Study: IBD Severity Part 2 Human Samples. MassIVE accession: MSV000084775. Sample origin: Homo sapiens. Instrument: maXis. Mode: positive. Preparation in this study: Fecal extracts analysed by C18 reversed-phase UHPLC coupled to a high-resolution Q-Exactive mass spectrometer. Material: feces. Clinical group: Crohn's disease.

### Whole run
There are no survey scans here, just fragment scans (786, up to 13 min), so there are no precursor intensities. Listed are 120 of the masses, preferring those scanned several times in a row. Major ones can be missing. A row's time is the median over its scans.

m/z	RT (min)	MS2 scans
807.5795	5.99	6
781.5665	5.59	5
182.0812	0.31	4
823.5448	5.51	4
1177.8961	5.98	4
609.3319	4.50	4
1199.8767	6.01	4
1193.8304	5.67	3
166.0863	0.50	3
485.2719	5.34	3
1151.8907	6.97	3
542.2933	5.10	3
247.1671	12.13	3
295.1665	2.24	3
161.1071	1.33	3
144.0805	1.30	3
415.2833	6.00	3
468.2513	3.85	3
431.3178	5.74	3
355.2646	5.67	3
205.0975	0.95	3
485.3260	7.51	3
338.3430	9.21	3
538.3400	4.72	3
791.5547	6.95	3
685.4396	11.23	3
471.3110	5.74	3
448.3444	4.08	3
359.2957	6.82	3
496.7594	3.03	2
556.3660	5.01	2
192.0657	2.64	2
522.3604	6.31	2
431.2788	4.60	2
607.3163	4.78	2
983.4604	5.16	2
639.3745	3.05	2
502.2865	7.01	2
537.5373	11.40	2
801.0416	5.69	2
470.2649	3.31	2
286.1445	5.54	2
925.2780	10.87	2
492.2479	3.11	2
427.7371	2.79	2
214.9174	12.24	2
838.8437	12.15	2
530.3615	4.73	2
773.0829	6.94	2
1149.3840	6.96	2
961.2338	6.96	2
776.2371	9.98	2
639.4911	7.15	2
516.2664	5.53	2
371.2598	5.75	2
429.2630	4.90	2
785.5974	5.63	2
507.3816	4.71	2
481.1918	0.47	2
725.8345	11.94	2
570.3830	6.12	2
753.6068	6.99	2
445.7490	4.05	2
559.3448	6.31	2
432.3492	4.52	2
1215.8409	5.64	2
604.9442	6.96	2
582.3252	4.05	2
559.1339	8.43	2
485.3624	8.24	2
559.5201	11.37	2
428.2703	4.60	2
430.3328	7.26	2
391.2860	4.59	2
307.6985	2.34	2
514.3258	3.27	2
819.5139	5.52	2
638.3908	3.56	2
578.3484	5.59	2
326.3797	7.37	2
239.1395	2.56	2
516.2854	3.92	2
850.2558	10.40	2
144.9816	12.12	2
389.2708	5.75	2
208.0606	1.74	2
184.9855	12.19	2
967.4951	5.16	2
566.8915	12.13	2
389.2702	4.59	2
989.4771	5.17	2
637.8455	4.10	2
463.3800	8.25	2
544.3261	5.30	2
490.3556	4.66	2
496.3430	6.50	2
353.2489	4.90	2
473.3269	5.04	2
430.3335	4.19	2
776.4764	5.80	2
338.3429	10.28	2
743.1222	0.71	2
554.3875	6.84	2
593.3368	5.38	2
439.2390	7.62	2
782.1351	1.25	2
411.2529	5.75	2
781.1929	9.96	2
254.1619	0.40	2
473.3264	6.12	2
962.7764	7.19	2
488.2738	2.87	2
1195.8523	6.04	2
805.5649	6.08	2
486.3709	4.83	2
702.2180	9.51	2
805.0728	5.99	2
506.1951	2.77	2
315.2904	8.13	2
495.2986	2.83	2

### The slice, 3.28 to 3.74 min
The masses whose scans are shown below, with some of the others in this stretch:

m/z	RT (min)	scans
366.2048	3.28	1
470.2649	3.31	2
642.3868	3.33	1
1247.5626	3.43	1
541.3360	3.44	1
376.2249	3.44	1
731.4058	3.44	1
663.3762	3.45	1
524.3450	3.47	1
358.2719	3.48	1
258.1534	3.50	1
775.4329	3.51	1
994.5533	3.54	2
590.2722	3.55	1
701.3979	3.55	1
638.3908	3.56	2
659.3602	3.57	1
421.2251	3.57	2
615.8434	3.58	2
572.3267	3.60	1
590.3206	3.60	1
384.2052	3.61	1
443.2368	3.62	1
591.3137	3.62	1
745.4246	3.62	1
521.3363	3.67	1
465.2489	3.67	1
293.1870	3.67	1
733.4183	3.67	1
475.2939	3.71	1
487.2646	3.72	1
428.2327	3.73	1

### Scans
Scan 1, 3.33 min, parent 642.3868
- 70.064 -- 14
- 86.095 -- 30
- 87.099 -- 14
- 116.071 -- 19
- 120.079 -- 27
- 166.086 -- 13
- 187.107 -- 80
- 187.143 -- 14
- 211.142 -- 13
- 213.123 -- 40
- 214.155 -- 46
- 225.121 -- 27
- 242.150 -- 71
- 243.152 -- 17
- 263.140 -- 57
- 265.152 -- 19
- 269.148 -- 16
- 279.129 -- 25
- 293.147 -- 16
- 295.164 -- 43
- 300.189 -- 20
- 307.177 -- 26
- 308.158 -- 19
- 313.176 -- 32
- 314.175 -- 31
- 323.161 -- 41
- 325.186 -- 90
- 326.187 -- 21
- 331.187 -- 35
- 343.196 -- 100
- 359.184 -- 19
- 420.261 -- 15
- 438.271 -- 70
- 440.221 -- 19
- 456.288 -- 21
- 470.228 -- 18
Low-mass fragments fit 120.079 C8H10N+, 86.095 C5H12N+, 70.064 C4H8N+. Often a marker: 120.079 (phenylalanine immonium), 86.095 (leucine or isoleucine immonium); isomers are possible. Formula: undetermined. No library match.

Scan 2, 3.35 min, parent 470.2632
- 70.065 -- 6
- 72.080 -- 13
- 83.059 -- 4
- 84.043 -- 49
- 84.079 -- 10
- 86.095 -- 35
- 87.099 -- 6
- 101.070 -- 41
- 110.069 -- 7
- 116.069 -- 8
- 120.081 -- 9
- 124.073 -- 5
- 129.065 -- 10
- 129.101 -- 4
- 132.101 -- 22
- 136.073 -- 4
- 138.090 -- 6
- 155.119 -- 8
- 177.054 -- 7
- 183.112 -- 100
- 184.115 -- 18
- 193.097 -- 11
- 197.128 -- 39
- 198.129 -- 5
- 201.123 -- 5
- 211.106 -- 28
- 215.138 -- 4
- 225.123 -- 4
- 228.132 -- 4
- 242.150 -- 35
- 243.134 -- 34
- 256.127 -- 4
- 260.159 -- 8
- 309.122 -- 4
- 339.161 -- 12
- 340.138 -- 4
C21H36N5O7+; most likely C21H35N5O7 as [M+H]+. No structure assigned. Estimated probability 0.93. Likely class: Polypeptides.
Annotated peaks:
  70.065 = C4H8N+
  72.080 = C4H10N+
  83.059 = C4H7N2+
  84.043 = C4H6NO+
  86.095 = C5H12N+
  101.070 = C4H9N2O+
  110.069 = C5H8N3+
  116.069 = C5H10NO2+
  129.065 = C5H9N2O2+
  129.101 = C6H13N2O+
  132.101 = C6H14NO2+
  138.090 = C8H12NO+
  177.054 = C10H9O3+
  183.112 = C9H15N2O2+
  193.097 = C10H13N2O2+
  197.128 = C10H17N2O2+
  201.123 = C9H17N2O3+
  211.106 = C10H15N2O3+
  225.123 = C11H17N2O3+
  228.132 = C10H18N3O3+
  256.127 = C11H18N3O4+
  260.159 = C11H22N3O4+
  309.122 = C18H17N2O3+
  339.161 = C15H23N4O5+ (loss of C6H13NO2)

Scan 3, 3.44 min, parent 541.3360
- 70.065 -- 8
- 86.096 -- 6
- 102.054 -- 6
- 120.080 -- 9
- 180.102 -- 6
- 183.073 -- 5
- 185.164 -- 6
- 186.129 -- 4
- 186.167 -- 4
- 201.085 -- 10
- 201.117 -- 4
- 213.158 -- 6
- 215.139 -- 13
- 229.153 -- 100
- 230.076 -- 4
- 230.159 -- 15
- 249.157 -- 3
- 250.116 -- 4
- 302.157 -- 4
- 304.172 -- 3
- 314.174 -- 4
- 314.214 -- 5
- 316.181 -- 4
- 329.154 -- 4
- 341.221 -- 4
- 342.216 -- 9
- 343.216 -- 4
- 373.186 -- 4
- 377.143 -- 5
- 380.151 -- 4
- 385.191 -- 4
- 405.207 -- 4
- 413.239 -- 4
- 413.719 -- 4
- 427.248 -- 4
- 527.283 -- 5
Low-mass fragments fit 120.080 C8H10N+, 102.054 C4H8NO2+, 86.096 C5H12N+, 70.065 C4H8N+. Formula: undetermined. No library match.

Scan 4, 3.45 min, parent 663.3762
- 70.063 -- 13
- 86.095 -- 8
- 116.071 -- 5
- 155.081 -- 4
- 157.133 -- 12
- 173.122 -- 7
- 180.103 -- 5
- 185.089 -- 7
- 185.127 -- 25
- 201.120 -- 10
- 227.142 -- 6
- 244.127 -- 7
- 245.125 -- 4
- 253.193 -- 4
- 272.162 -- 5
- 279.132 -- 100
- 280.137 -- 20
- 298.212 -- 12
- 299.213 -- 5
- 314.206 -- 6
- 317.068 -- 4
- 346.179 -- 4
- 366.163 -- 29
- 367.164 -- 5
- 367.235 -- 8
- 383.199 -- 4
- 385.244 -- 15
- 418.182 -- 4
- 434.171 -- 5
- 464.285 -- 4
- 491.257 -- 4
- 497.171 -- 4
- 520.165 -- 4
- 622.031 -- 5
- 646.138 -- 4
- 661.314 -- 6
C32H51N6O9+; most likely C32H50N6O9 as [M+H]+. No structure assigned. Estimated probability 0.90. Likely class: Polypeptides.
Annotated peaks:
  70.063 = C4H8N+
  86.095 = C5H12N+
  157.133 = C8H17N2O+
  185.127 = C9H17N2O2+
  227.142 = C16H19O+
  244.127 = C10H18N3O4+
  272.162 = C17H22NO2+
  314.206 = C15H28N3O4+
  366.163 = C17H24N3O6+
  367.164 = C21H23N2O4+
  367.235 = C23H31N2O2+
  385.244 = C23H33N2O3+

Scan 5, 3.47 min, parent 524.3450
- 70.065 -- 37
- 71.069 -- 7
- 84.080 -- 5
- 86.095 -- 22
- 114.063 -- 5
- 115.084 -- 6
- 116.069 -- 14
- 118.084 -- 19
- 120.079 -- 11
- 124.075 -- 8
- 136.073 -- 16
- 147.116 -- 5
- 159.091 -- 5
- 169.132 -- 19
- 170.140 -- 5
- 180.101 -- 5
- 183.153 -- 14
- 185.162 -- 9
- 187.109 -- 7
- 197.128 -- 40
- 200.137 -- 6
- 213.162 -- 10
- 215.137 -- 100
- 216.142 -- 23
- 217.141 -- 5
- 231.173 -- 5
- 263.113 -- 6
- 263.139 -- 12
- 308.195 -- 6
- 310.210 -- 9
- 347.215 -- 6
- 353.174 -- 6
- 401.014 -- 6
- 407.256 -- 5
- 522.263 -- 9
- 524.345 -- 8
Low-mass fragments fit 147.116 C11H15+, 116.069 C5H10NO2+, 86.095 C5H12N+, 84.080 C5H10N+, 70.065 C4H8N+. Often a marker: 86.095 (leucine or isoleucine immonium), 70.065 (proline immonium); isomers are possible. Formula: undetermined. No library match.

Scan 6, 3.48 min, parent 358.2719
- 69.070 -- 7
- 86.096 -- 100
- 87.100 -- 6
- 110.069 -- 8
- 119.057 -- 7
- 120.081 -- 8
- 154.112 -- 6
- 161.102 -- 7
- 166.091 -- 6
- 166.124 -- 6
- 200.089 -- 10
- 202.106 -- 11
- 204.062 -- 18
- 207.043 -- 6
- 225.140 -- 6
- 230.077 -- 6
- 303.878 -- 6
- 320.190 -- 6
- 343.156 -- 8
C18H36N3O4+; most likely C18H35N3O4 as [M+H]+. No structure assigned. This scan alone may not settle the call. Estimated probability 0.75.
Candidates for C18H35N3O4 [M+H]+, with the chance of each:
  Leu-leu-leu, CC(C)CC(N)C(=O)NC(CC(C)C)C(=O)NC(CC(C)C)C(=O)O: 19%
  Ile-Ile-Ile, CCC(C)C(N)C(=O)NC(C(=O)NC(C(=O)O)C(C)CC)C(C)CC: 15%
  Leu-Ile-Ile, CCC(C)C(NC(=O)C(NC(=O)C(N)CC(C)C)C(C)CC)C(=O)O: 4%
  Leu-Leu-Ile, CCC(C)C(NC(=O)C(CC(C)C)NC(=O)C(N)CC(C)C)C(=O)O: 3%
  Ile-Ile-Leu, CCC(C)C(N)C(=O)NC(C(=O)NC(CC(C)C)C(=O)O)C(C)CC: 3%
  not listed: 56%
Annotated peaks:
  69.070 = C5H9+
  86.096 = C5H12N+
  120.081 = C8H10N+
  200.089 = C9H14NO4+ (loss of C9H22N2)
  202.106 = C9H16NO4+ (loss of C9H20N2)

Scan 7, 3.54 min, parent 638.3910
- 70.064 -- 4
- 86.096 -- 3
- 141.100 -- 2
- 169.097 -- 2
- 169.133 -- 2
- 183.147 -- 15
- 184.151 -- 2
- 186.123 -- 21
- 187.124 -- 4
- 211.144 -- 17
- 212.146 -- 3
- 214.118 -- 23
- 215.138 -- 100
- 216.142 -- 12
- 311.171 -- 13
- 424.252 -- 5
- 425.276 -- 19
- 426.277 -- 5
C30H52N7O8+; most likely C30H51N7O8 as [M+H]+. No structure assigned. Estimated probability 0.92. Likely class: Polypeptides.
Annotated peaks:
  183.147 = C10H19N2O+
  186.123 = C8H16N3O2+
  215.138 = C10H19N2O3+
  424.252 = C20H34N5O5+
  425.276 = C26H37N2O3+

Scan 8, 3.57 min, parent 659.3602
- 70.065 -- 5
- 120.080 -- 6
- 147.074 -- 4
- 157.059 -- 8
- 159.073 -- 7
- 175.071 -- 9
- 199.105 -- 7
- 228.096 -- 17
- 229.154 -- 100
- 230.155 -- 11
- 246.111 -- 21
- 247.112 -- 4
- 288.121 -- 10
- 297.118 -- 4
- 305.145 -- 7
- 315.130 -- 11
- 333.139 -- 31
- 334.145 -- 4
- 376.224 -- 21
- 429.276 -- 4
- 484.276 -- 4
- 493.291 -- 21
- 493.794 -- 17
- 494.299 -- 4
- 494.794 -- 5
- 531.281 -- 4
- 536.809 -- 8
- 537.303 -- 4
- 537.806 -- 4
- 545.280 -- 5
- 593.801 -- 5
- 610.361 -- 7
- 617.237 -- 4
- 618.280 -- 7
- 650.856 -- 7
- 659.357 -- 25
Low-mass fragments fit 157.059 C6H9N2O3+, 120.080 C8H10N+. Formula: undetermined. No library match.

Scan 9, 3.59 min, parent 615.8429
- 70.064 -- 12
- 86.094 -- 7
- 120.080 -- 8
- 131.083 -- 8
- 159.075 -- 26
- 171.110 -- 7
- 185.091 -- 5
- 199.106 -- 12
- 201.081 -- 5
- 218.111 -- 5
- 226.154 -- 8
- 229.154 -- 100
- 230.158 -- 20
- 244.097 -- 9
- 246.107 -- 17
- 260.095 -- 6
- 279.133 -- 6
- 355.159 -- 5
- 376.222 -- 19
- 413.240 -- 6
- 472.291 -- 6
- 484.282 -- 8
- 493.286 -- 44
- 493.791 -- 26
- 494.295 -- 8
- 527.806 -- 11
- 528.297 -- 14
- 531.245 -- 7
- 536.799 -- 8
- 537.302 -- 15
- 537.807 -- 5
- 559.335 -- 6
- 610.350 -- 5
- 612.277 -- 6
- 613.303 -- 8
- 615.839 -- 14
Low-mass fragments fit 120.080 C8H10N+, 70.064 C4H8N+. Formula: undetermined. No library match.

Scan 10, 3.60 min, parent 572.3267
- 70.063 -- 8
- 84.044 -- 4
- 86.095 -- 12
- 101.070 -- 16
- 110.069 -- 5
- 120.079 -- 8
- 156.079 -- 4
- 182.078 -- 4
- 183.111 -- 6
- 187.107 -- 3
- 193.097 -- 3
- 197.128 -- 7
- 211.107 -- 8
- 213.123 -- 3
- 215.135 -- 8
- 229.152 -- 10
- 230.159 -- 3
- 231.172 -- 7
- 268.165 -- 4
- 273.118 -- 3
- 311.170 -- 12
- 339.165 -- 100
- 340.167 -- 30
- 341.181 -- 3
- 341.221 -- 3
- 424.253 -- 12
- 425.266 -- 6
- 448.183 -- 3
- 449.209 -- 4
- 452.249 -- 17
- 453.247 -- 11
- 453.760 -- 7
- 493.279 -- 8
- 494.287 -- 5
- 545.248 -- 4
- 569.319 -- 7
Low-mass fragments fit 120.079 C8H10N+, 101.070 C4H9N2O+, 86.095 C5H12N+. Formula: undetermined. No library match.

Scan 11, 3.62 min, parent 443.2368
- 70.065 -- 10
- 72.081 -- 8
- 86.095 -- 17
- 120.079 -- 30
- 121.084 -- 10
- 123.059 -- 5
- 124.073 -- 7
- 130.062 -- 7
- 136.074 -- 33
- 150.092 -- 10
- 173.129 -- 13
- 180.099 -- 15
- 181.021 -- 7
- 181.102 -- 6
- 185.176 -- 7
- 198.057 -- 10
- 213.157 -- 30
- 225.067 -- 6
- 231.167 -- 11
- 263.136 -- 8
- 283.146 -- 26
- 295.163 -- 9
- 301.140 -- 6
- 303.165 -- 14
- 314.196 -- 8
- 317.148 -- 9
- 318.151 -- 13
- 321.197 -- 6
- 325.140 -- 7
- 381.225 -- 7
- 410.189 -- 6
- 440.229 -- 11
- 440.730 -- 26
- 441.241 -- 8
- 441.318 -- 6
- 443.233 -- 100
Low-mass fragments fit 120.079 C8H10N+, 86.095 C5H12N+, 72.081 C4H10N+, 70.065 C4H8N+. Often a marker: 120.079 (phenylalanine immonium), 86.095 (leucine or isoleucine immonium), 70.065 (proline immonium); isomers are possible. Formula: undetermined. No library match.

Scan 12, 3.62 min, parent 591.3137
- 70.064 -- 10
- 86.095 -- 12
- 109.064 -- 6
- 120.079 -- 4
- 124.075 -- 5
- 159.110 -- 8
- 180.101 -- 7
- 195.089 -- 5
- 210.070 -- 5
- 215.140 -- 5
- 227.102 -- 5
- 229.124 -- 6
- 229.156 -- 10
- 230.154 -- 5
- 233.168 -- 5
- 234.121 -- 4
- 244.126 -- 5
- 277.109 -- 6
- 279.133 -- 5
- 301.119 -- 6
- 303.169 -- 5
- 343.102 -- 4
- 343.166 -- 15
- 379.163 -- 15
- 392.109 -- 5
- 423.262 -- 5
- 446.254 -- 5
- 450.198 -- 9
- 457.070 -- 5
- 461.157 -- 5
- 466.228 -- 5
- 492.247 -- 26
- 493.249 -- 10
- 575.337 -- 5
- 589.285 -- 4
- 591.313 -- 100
Low-mass fragments fit 86.095 C5H12N+, 70.064 C4H8N+. Often a marker: 86.095 (leucine or isoleucine immonium), 70.064 (proline immonium); isomers are possible. Formula: undetermined. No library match.

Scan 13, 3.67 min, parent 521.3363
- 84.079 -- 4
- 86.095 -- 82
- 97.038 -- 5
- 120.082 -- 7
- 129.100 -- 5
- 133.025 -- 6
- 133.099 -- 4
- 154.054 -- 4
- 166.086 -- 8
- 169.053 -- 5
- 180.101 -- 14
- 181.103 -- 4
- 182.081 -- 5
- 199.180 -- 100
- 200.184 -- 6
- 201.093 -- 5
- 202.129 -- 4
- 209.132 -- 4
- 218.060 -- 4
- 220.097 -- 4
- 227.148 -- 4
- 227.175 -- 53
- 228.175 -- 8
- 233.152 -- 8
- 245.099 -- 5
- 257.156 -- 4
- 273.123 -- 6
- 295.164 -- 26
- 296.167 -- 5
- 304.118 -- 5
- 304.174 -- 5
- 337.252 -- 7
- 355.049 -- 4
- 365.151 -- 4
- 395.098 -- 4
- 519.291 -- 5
C27H45N4O6+; most likely C27H44N4O6 as [M+H]+. No structure assigned. Estimated probability 0.95.
Annotated peaks:
  86.095 = C5H12N+
  97.038 = C4H5N2O+
  133.099 = C10H13+
  180.101 = C10H14NO2+
  182.081 = C9H12NO3+
  199.180 = C11H23N2O+
  227.148 = C10H19N4O2+
  233.152 = C15H21O2+
  273.123 = C15H17N2O3+
  295.164 = C15H23N2O4+
  304.174 = C14H26NO6+
  337.252 = C24H33O+ (loss of C3H12N4O5)

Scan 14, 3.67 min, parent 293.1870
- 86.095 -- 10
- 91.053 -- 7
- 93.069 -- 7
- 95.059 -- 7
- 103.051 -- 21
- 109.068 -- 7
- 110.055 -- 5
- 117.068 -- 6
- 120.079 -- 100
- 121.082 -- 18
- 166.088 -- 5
C16H25N2O3+; most likely C16H24N2O3 as [M+H]+. No structure assigned. Estimated probability 0.97. Likely class: Carboxylic acids and derivatives.
Candidates for C16H24N2O3 [M+H]+, with the chance of each:
  COC(=O)C(CC(C)C)NC(=O)C(N)Cc1ccccc1: 12%
  CCC(C)C(NC(=O)C(N)Cc1ccccc1)C(=O)OC (in silico): 4%
  not listed: 84%
Annotated peaks:
  86.095 = C5H12N+
  91.053 = C7H7+
  93.069 = C7H9+
  95.059 = C5H7N2+ (loss of C11H18O3)
  120.079 = C8H10N+ (loss of C8H15NO3)

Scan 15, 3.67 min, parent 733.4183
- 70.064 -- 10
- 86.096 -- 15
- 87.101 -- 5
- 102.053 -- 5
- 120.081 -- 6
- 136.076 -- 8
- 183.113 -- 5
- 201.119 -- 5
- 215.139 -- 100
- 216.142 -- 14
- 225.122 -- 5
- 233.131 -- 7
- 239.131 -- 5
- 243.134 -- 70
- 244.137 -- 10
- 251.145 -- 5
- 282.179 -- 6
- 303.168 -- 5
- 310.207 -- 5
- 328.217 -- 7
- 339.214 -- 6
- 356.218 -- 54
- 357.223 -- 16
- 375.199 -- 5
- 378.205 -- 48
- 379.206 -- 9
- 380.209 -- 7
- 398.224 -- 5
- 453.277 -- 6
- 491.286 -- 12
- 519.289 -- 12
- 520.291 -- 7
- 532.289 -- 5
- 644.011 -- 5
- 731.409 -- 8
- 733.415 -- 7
Ion formula probably C36H57N6O10+. Estimated probability 0.89.
Annotated peaks:
  70.064 = C4H8N+
  86.096 = C5H12N+
  102.053 = C4H8NO2+
  120.081 = C8H10N+
  215.139 = C10H19N2O3+
  225.122 = C11H17N2O3+
  233.131 = C18H17+
  243.134 = C12H15N6+
  251.145 = C7H19N6O4+
  282.179 = C14H24N3O3+
  303.168 = C17H23N2O3+
  310.207 = C11H28N5O5+
  328.217 = C11H30N5O6+
  356.218 = C22H30NO3+
  378.205 = C24H28NO3+
  491.286 = C30H39N2O4+
  520.291 = C22H42N5O9+
  532.289 = C29H42NO8+

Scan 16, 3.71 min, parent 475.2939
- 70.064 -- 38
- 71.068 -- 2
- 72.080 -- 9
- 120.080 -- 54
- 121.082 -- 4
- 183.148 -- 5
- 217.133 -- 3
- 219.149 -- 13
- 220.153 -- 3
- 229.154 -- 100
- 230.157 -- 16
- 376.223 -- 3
Composition C25H39N4O5+; not identified further. Estimated probability 1.00. Likely class: Polypeptides.
Annotated peaks:
  70.064 = C4H8N+
  72.080 = C4H10N+
  120.080 = C8H10N+
  183.148 = C10H19N2O+
  219.149 = C13H19N2O+
  229.154 = C11H21N2O3+

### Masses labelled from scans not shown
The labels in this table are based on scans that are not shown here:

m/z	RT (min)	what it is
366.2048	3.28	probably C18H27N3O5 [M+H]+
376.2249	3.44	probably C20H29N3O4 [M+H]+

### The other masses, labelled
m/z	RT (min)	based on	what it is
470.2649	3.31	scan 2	probably C21H35N5O7 [M+H]+
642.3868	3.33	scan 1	no label
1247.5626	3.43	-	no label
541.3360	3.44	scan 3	no label
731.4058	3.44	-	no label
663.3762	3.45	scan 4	probably C32H50N6O9 [M+H]+
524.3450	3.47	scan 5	no label
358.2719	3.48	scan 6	probably C18H35N3O4 [M+H]+
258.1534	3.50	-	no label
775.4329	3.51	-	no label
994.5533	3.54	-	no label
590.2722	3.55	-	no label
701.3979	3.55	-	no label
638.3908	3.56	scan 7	probably C30H51N7O8 [M+H]+
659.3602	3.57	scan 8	no label
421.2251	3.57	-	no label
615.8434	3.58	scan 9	no label
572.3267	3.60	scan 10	no label
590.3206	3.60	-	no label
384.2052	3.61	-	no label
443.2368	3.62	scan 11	no label
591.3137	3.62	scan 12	no label
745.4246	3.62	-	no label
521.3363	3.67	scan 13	probably C27H44N4O6 [M+H]+
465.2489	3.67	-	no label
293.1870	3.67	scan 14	probably C16H24N2O3 [M+H]+
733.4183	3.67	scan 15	tentatively C36H57N6O10+
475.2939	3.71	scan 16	C25H39N4O5+
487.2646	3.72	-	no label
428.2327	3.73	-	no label